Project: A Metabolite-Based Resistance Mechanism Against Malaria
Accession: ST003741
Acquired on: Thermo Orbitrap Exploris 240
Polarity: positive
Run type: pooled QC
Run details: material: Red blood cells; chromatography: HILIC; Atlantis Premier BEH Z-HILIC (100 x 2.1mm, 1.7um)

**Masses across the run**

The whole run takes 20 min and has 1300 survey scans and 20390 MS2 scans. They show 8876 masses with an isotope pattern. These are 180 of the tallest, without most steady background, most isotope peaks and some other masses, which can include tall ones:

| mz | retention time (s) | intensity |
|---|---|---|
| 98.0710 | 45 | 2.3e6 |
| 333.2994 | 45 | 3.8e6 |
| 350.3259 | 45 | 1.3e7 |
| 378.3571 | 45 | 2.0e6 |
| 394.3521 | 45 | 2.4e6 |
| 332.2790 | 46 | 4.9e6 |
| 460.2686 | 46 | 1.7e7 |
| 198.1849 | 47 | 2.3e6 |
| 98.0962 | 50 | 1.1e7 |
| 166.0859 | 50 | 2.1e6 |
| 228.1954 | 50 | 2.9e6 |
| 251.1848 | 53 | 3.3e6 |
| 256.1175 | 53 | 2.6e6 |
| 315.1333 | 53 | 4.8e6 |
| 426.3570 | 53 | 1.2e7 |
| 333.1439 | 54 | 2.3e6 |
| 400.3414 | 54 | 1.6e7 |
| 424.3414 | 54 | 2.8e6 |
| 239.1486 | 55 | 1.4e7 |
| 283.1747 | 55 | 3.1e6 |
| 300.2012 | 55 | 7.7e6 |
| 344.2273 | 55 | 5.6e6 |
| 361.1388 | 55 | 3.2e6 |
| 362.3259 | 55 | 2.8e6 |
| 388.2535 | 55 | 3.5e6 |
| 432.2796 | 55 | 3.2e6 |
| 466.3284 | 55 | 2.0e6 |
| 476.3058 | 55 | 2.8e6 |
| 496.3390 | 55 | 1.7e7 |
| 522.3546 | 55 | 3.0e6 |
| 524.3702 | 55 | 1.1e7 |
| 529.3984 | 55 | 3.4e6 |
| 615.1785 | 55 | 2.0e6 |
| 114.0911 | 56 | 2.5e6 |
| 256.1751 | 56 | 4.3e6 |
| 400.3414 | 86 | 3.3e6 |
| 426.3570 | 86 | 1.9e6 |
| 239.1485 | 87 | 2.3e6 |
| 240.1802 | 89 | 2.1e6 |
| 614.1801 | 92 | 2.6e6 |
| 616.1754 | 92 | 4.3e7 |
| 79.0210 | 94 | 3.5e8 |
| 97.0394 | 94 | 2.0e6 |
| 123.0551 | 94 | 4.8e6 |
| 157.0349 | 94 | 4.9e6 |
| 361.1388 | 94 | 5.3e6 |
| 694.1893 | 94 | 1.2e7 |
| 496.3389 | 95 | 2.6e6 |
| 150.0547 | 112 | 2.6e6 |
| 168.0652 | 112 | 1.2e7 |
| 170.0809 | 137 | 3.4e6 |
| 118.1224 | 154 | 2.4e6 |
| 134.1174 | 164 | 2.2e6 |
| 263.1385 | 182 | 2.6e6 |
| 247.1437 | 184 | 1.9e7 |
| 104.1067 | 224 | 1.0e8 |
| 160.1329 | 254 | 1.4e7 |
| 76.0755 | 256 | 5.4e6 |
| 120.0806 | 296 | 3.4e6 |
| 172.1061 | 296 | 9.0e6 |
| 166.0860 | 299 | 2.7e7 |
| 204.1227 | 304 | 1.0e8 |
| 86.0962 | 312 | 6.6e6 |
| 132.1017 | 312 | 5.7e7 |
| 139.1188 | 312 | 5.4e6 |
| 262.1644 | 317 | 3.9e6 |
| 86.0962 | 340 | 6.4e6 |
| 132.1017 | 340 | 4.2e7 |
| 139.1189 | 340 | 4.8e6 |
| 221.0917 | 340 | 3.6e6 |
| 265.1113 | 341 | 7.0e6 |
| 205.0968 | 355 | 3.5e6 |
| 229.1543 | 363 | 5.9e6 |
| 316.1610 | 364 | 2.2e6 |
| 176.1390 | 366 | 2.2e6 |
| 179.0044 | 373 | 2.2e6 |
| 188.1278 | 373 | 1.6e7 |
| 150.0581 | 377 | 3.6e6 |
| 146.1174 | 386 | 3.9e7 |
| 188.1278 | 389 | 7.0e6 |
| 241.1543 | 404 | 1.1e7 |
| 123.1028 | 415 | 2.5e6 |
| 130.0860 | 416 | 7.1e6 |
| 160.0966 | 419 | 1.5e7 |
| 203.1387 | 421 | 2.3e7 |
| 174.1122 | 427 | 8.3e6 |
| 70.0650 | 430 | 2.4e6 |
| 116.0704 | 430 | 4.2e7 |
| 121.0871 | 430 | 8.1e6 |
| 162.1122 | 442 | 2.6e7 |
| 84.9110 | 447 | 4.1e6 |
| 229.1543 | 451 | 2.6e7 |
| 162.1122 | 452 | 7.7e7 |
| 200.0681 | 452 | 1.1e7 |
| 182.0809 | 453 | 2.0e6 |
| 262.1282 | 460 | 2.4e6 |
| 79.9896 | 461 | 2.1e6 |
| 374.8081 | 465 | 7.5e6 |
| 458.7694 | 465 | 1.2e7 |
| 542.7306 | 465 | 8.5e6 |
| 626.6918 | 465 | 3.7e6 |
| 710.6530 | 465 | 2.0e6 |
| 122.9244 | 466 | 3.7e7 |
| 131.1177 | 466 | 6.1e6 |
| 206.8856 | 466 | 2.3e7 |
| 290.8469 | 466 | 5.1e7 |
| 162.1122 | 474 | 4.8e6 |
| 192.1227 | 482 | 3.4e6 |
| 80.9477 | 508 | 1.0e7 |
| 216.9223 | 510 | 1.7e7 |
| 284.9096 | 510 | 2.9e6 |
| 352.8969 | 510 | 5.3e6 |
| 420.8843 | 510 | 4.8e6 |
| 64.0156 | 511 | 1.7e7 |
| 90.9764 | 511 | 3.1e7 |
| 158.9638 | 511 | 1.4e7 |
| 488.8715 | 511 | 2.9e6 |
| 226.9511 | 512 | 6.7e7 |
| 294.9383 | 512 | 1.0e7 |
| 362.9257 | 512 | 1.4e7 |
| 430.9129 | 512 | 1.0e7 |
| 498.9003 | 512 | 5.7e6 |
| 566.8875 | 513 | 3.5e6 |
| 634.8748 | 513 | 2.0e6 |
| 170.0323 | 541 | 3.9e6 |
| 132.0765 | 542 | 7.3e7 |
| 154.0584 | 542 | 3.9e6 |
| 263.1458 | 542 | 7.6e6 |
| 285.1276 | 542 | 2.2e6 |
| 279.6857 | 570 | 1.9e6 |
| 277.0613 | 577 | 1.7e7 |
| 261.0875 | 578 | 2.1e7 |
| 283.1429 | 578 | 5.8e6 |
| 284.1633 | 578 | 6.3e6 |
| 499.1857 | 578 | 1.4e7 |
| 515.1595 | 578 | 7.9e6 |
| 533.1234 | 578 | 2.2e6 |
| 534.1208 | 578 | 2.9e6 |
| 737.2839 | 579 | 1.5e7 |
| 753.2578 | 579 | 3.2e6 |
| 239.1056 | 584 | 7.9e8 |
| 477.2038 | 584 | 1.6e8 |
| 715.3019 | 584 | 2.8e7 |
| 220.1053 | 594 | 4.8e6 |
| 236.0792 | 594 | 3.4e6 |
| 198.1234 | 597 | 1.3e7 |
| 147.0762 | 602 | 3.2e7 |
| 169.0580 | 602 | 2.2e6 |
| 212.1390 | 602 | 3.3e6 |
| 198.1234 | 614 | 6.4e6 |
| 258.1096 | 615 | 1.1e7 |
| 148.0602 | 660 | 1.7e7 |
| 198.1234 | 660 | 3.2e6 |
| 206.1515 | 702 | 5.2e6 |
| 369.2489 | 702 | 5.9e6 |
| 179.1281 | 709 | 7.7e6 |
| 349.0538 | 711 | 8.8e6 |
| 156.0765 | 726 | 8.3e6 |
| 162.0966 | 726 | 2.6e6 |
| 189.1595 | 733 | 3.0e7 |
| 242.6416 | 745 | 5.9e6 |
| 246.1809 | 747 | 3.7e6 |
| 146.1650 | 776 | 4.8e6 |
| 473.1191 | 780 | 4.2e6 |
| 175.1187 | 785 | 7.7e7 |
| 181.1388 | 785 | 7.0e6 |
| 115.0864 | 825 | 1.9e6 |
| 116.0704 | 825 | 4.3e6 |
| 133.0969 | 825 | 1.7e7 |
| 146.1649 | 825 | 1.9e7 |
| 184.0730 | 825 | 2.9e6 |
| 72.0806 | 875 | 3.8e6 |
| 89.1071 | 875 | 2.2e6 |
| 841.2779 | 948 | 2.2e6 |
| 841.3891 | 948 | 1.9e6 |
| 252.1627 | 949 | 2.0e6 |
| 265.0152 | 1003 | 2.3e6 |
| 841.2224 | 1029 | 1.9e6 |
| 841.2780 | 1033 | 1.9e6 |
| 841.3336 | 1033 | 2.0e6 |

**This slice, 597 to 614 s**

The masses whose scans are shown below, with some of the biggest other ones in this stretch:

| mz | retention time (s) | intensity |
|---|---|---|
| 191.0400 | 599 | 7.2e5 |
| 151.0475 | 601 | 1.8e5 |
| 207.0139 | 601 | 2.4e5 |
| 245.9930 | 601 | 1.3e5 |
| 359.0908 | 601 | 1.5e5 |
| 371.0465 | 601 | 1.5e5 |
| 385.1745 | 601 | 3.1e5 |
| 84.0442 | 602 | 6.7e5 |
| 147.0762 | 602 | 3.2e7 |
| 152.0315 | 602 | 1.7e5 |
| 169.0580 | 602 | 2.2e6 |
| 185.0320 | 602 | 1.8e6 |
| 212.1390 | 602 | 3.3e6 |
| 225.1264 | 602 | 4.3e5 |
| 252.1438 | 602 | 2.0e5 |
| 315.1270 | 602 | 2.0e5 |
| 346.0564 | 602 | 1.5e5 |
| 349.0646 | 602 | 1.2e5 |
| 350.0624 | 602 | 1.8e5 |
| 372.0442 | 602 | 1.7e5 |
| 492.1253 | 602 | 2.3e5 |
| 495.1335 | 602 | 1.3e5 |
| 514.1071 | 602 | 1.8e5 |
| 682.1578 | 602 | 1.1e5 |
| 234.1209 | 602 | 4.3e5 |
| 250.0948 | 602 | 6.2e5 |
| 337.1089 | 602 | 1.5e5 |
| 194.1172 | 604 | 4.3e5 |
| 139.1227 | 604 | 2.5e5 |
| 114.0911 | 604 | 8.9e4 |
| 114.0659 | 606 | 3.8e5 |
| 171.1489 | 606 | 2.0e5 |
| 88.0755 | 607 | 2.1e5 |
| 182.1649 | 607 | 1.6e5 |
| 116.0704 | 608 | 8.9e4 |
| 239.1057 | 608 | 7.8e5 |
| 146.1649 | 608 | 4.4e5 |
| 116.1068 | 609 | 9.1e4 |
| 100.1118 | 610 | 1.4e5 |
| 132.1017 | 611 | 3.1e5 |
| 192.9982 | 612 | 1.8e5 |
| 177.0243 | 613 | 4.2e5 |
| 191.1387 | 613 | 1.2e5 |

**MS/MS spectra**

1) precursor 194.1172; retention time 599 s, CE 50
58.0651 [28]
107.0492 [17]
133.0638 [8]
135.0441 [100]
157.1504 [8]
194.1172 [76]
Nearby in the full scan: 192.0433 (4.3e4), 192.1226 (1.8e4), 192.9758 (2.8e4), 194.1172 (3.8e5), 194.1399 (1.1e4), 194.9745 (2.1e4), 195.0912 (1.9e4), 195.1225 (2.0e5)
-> Precursor loses C3H9N to 135.0441. Small ions: 107.0492 C7H7O+, 58.0651 C3H8N+.

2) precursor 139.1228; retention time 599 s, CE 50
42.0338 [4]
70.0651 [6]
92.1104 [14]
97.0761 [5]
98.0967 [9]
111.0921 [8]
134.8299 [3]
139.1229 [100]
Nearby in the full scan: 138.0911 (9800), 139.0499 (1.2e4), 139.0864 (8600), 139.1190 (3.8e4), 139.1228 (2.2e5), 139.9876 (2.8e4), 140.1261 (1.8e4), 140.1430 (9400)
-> Ion formula C8H15N2+; adduct and structure open. Estimated probability 1.00.
Annotated peaks: 42.0338 C2H4N+ (loss of C6H11N); 70.0651 C4H8N+ (loss of C4H7N); 97.0761 C5H9N2+ (loss of C3H6); 98.0967 C6H12N+ (loss of C2H3N); 111.0921 C6H11N2+ (loss of C2H4); 139.1229 precursor

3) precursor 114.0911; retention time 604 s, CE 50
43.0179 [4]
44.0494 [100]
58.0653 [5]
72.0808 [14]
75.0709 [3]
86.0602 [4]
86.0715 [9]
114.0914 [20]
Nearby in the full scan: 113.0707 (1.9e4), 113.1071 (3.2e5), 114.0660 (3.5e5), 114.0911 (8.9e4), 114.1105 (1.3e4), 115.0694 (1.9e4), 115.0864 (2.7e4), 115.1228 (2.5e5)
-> Ion formula C6H12NO+; adduct and structure open. Estimated probability 0.97.
Annotated peaks: 44.0494 C2H6N+ (loss of C4H6O); 58.0653 C3H8N+ (loss of C3H4O); 72.0808 C4H10N+ (loss of C2H2O); 86.0602 C4H8NO+ (loss of C2H4); 114.0914 precursor

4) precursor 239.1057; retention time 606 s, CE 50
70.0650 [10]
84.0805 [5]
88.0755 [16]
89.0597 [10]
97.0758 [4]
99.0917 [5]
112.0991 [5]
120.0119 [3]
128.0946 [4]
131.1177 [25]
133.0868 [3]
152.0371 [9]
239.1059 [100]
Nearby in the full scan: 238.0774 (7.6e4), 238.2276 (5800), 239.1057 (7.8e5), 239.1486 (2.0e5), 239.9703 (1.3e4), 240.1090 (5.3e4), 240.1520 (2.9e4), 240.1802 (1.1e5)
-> Formula C8H18N2O4S, ion [M+H]+. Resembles 4-(2-Hydroxyethyl)-1-piperazineethanesulfonic acid (O=S(=O)([O-])CCN1CC[NH+](CCO)CC1) but not peak for peak; possibly an isomer.
Annotated peaks: 70.0650 C4H8N+ (loss of C4H11NO4S); 84.0805 C5H10N+ (loss of C3H9NO4S); 88.0755 C4H10NO+ (loss of C4H9NO3S); 97.0758 C5H9N2+; 99.0917 C5H11N2+ (loss of C3H8O4S); 131.1177 C6H15N2O+ (loss of C2H4O3S); 152.0371 C4H10NO3S+ (loss of C4H9NO); 239.1059 precursor

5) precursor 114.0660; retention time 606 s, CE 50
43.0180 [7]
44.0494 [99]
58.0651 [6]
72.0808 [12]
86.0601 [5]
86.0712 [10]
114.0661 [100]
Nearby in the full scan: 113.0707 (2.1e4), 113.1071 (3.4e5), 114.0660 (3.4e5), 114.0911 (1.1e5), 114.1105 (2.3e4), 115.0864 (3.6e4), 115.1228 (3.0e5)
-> [M+H]+ of C4H7N3O, probably Creatinine, CN1CC(=O)NC1=N. Estimated probability 0.87.
Annotated peaks: 43.0180 C2H3O+ (loss of C2H5N3); 44.0494 C2H6N+ (loss of C2H2N2O); 58.0651 C3H8N+ (loss of CN2O); 86.0712 C3H8N3+ (loss of CO); 114.0661 precursor
Possible structures for C4H7N3O [M+H]+ (probability): Creatinine, CN1CC(=O)NC1=N 0.87; something else 0.13

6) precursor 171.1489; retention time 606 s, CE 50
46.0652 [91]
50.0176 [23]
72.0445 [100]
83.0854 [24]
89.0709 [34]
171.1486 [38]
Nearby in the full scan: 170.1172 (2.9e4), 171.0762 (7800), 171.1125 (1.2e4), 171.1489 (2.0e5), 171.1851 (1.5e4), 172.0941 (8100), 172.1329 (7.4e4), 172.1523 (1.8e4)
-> [M+H]+ of C9H18N2O: 3-Cyclohexyl-1,1-dimethylurea, CN(C)C(=O)NC1CCCCC1. Estimated probability 0.91.
Annotated peaks: 46.0652 C2H8N+ (loss of C7H11NO); 72.0445 C3H6NO+ (loss of C6H13N); 83.0854 C6H11+ (piece *C1CCCCC1); 89.0709 C3H9N2O+ (loss of C6H10); 171.1486 precursor
Possible structures for C9H18N2O [M+H]+ (probability): 3-Cyclohexyl-1,1-dimethylurea, CN(C)C(=O)NC1CCCCC1 0.91; something else 0.09

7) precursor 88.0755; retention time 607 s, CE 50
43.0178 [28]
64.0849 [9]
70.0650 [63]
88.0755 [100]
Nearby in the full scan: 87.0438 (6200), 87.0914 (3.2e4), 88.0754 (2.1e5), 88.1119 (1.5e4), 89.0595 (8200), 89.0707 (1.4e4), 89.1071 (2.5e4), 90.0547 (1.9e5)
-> Ion formula C4H10NO+; adduct and structure open. May be an in-source fragment. Estimated probability 0.99.
Annotated peaks: 43.0178 C2H3O+ (loss of C2H7N); 70.0650 C4H8N+ (loss of H2O); 88.0755 precursor

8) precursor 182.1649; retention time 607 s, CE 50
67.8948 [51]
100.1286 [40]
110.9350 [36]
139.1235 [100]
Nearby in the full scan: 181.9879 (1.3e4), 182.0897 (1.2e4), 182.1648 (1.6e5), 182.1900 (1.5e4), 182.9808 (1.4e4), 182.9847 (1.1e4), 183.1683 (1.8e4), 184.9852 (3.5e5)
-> Ion formula probably C10H20N3+. Much of the strong signal is not assigned to this ion.

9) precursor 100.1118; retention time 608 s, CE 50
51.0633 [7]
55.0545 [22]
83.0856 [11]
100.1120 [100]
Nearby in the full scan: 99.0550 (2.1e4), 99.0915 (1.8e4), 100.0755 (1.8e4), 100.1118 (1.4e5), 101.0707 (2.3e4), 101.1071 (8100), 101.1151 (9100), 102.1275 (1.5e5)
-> Ion formula C6H14N+; adduct and structure open. Estimated probability 1.00.
Annotated peaks: 55.0545 C4H7+ (loss of C2H7N); 83.0856 C6H11+ (loss of NH3); 100.1120 precursor

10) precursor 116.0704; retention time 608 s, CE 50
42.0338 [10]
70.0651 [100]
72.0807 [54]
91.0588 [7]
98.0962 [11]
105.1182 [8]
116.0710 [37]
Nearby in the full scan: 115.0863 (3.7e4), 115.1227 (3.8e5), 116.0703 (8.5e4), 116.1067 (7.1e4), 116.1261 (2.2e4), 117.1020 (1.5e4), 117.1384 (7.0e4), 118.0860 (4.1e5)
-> [M+H]+ of C5H9NO2: Proline, O=C(O)C1CCCN1. Estimated probability 0.93.
Annotated peaks: 42.0338 C2H4N+ (loss of C3H6O2); 70.0651 C4H8N+ pyrrolinium (proline/pyrrolidine immonium); 72.0807 C4H10N+ (loss of CO2); 116.0710 precursor
Possible structures for C5H9NO2 [M+H]+ (probability): Proline, O=C(O)C1CCCN1 0.93; something else 0.07

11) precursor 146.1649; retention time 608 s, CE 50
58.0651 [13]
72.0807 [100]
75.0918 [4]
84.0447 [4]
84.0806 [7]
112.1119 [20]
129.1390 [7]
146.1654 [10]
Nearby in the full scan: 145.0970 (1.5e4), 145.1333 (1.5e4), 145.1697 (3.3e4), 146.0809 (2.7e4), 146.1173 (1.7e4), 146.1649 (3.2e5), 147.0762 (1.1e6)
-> Putatively spermidine (C7H19N3, [M+H]+): NCCCCNCCCN.
Annotated peaks: 58.0651 C3H8N+ (loss of C4H12N2); 72.0807 C4H10N+ (piece *CCCCN); 75.0918 C3H11N2+ (loss of C4H9N); 129.1390 C7H17N2+ (loss of NH3); 146.1654 precursor

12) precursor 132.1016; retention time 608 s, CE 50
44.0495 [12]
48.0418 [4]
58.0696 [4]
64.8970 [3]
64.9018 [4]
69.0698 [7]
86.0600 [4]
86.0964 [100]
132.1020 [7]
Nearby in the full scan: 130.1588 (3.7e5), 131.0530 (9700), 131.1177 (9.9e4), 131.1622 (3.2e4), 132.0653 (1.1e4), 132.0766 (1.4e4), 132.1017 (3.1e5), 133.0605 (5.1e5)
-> [M+H]+ of C6H13NO2; probably Leucine, CC(C)CC(N)C(=O)O or a near isomer. Estimated probability 0.82. Class: Carboxylic acids and derivatives.
Annotated peaks: 44.0495 C2H6N+ (loss of C4H8O2); 69.0698 C5H9+ (loss of CH5NO2); 86.0964 C5H12N+ (loss of CH2O2); 132.1020 precursor

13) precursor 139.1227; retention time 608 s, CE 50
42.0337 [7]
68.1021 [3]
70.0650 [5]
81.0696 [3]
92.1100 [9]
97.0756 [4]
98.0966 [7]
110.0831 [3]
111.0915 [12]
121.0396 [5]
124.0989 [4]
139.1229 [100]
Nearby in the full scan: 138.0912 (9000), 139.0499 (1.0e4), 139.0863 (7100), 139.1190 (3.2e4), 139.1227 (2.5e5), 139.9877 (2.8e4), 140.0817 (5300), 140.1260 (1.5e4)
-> Ion formula C8H15N2+; adduct and structure open. Estimated probability 1.00.
Annotated peaks: 42.0337 C2H4N+ (loss of C6H11N); 70.0650 C4H8N+ (loss of C4H7N); 81.0696 C6H9+ (loss of C2H6N2); 97.0756 C5H9N2+ (loss of C3H6); 98.0966 C6H12N+ (loss of C2H3N); 111.0915 C6H11N2+ (loss of C2H4); 139.1229 precursor

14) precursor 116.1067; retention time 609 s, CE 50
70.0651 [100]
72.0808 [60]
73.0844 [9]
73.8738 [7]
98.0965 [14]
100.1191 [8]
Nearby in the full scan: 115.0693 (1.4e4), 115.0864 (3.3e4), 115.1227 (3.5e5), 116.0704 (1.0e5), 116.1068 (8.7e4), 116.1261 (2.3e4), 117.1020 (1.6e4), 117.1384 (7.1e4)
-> Ion formula C6H14NO+; adduct and structure open. Estimated probability 1.00.
Annotated peaks: 70.0651 C4H8N+ (loss of C2H6O); 72.0808 C4H10N+ (loss of C2H4O); 98.0965 C6H12N+ (loss of H2O)

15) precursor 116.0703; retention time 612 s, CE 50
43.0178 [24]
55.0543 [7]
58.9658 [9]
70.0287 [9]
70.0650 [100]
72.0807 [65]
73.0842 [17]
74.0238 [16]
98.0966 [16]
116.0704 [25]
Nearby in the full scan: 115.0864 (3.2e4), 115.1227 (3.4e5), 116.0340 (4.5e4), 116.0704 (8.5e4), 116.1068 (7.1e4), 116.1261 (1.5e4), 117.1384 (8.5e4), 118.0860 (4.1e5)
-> [M+H]+ of C5H9NO2, probably Proline, O=C(O)C1CCCN1. Estimated probability 0.89. The spectrum may be mixed.
Annotated peaks: 43.0178 C2H3O+ (loss of C3H7NO); 55.0543 C4H7+ (loss of CH3NO2); 70.0287 C3H4NO+ (loss of C2H6O); 70.0650 C4H8N+ pyrrolinium (proline/pyrrolidine immonium); 72.0807 C4H10N+ (loss of CO2); 74.0238 C2H4NO2+ (loss of C3H6); 116.0704 precursor
Possible structures for C5H9NO2 [M+H]+ (probability): Proline, O=C(O)C1CCCN1 0.89; something else 0.11

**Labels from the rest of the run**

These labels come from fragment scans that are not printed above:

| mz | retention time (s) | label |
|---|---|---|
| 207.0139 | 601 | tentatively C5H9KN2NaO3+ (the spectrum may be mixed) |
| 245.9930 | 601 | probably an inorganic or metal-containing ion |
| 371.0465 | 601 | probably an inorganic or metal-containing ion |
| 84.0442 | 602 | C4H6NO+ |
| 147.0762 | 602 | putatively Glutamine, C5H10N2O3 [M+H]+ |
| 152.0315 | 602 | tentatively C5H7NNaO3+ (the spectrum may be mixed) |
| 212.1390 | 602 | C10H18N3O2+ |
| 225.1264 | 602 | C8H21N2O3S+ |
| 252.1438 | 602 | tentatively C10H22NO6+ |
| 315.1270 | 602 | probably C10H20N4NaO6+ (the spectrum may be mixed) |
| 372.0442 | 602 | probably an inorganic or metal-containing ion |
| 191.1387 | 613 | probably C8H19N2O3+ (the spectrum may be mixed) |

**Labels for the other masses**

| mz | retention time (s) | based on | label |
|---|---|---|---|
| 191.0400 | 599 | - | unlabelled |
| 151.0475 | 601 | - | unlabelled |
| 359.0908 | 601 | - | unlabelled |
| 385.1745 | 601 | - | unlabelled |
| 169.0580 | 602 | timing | probably [M+Na]+ of the molecule that gives 147.0762 (putatively Glutamine) |
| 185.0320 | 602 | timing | probably [M+K]+ of the molecule that gives 147.0762 (putatively Glutamine) |
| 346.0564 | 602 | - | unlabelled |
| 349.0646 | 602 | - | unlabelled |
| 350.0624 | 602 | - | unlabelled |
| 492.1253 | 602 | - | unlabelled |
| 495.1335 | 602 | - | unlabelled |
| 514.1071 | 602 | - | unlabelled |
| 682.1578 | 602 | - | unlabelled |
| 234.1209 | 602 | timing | probably [M+Na]+ of the molecule that gives 212.1390 (C10H17N3O2) |
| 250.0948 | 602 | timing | probably [M+K]+ of the molecule that gives 212.1390 (C10H17N3O2) |
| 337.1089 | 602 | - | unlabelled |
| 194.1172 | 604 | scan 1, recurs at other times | unlabelled (perhaps background, or a peak's tail) |
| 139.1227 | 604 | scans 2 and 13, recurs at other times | C8H15N2+ (perhaps background, or a peak's tail) |
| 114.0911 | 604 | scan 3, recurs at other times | C6H12NO+ (perhaps background, or a peak's tail) |
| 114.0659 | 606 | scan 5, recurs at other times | likely Creatinine, C4H7N3O [M+H]+ (perhaps background, or a peak's tail) |
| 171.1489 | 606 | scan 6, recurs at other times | 3-Cyclohexyl-1,1-dimethylurea, C9H18N2O [M+H]+ (perhaps background, or a peak's tail) |
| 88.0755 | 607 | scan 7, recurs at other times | C4H10NO+ (perhaps background, or a peak's tail) |
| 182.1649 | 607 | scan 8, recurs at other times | tentatively C10H20N3+ (the spectrum may be mixed) (perhaps background, or a peak's tail) |
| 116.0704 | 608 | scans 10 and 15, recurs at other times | Proline, C5H9NO2 [M+H]+ (perhaps background, or a peak's tail) |
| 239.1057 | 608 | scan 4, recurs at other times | tentatively 4-(2-Hydroxyethyl)-1-piperazineethanesulfonic acid or an isomer, C8H18N2O4S [M+H]+, usually a lab contaminant (perhaps background, or a peak's tail) |
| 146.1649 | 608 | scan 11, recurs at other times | putatively spermidine, C7H19N3 [M+H]+ (perhaps background, or a peak's tail) |
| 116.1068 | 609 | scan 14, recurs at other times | C6H14NO+ (perhaps background, or a peak's tail) |
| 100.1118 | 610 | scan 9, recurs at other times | C6H14N+ (perhaps background, or a peak's tail) |
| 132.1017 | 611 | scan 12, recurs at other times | likely Leucine or an isomer, C6H13NO2 [M+H]+ (perhaps background, or a peak's tail) |
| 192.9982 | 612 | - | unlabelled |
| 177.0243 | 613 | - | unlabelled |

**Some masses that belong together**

- At 602 s, 3 masses probably come from one molecule, putatively Glutamine (C5H10N2O3): 147.0762 [M+H]+, 169.0580 [M+Na]+ and 185.0320 [M+K]+.
- At 602 s, 3 masses probably come from one molecule, C10H17N3O2: 212.1390 [M+H]+, 234.1209 [M+Na]+ and 250.0948 [M+K]+.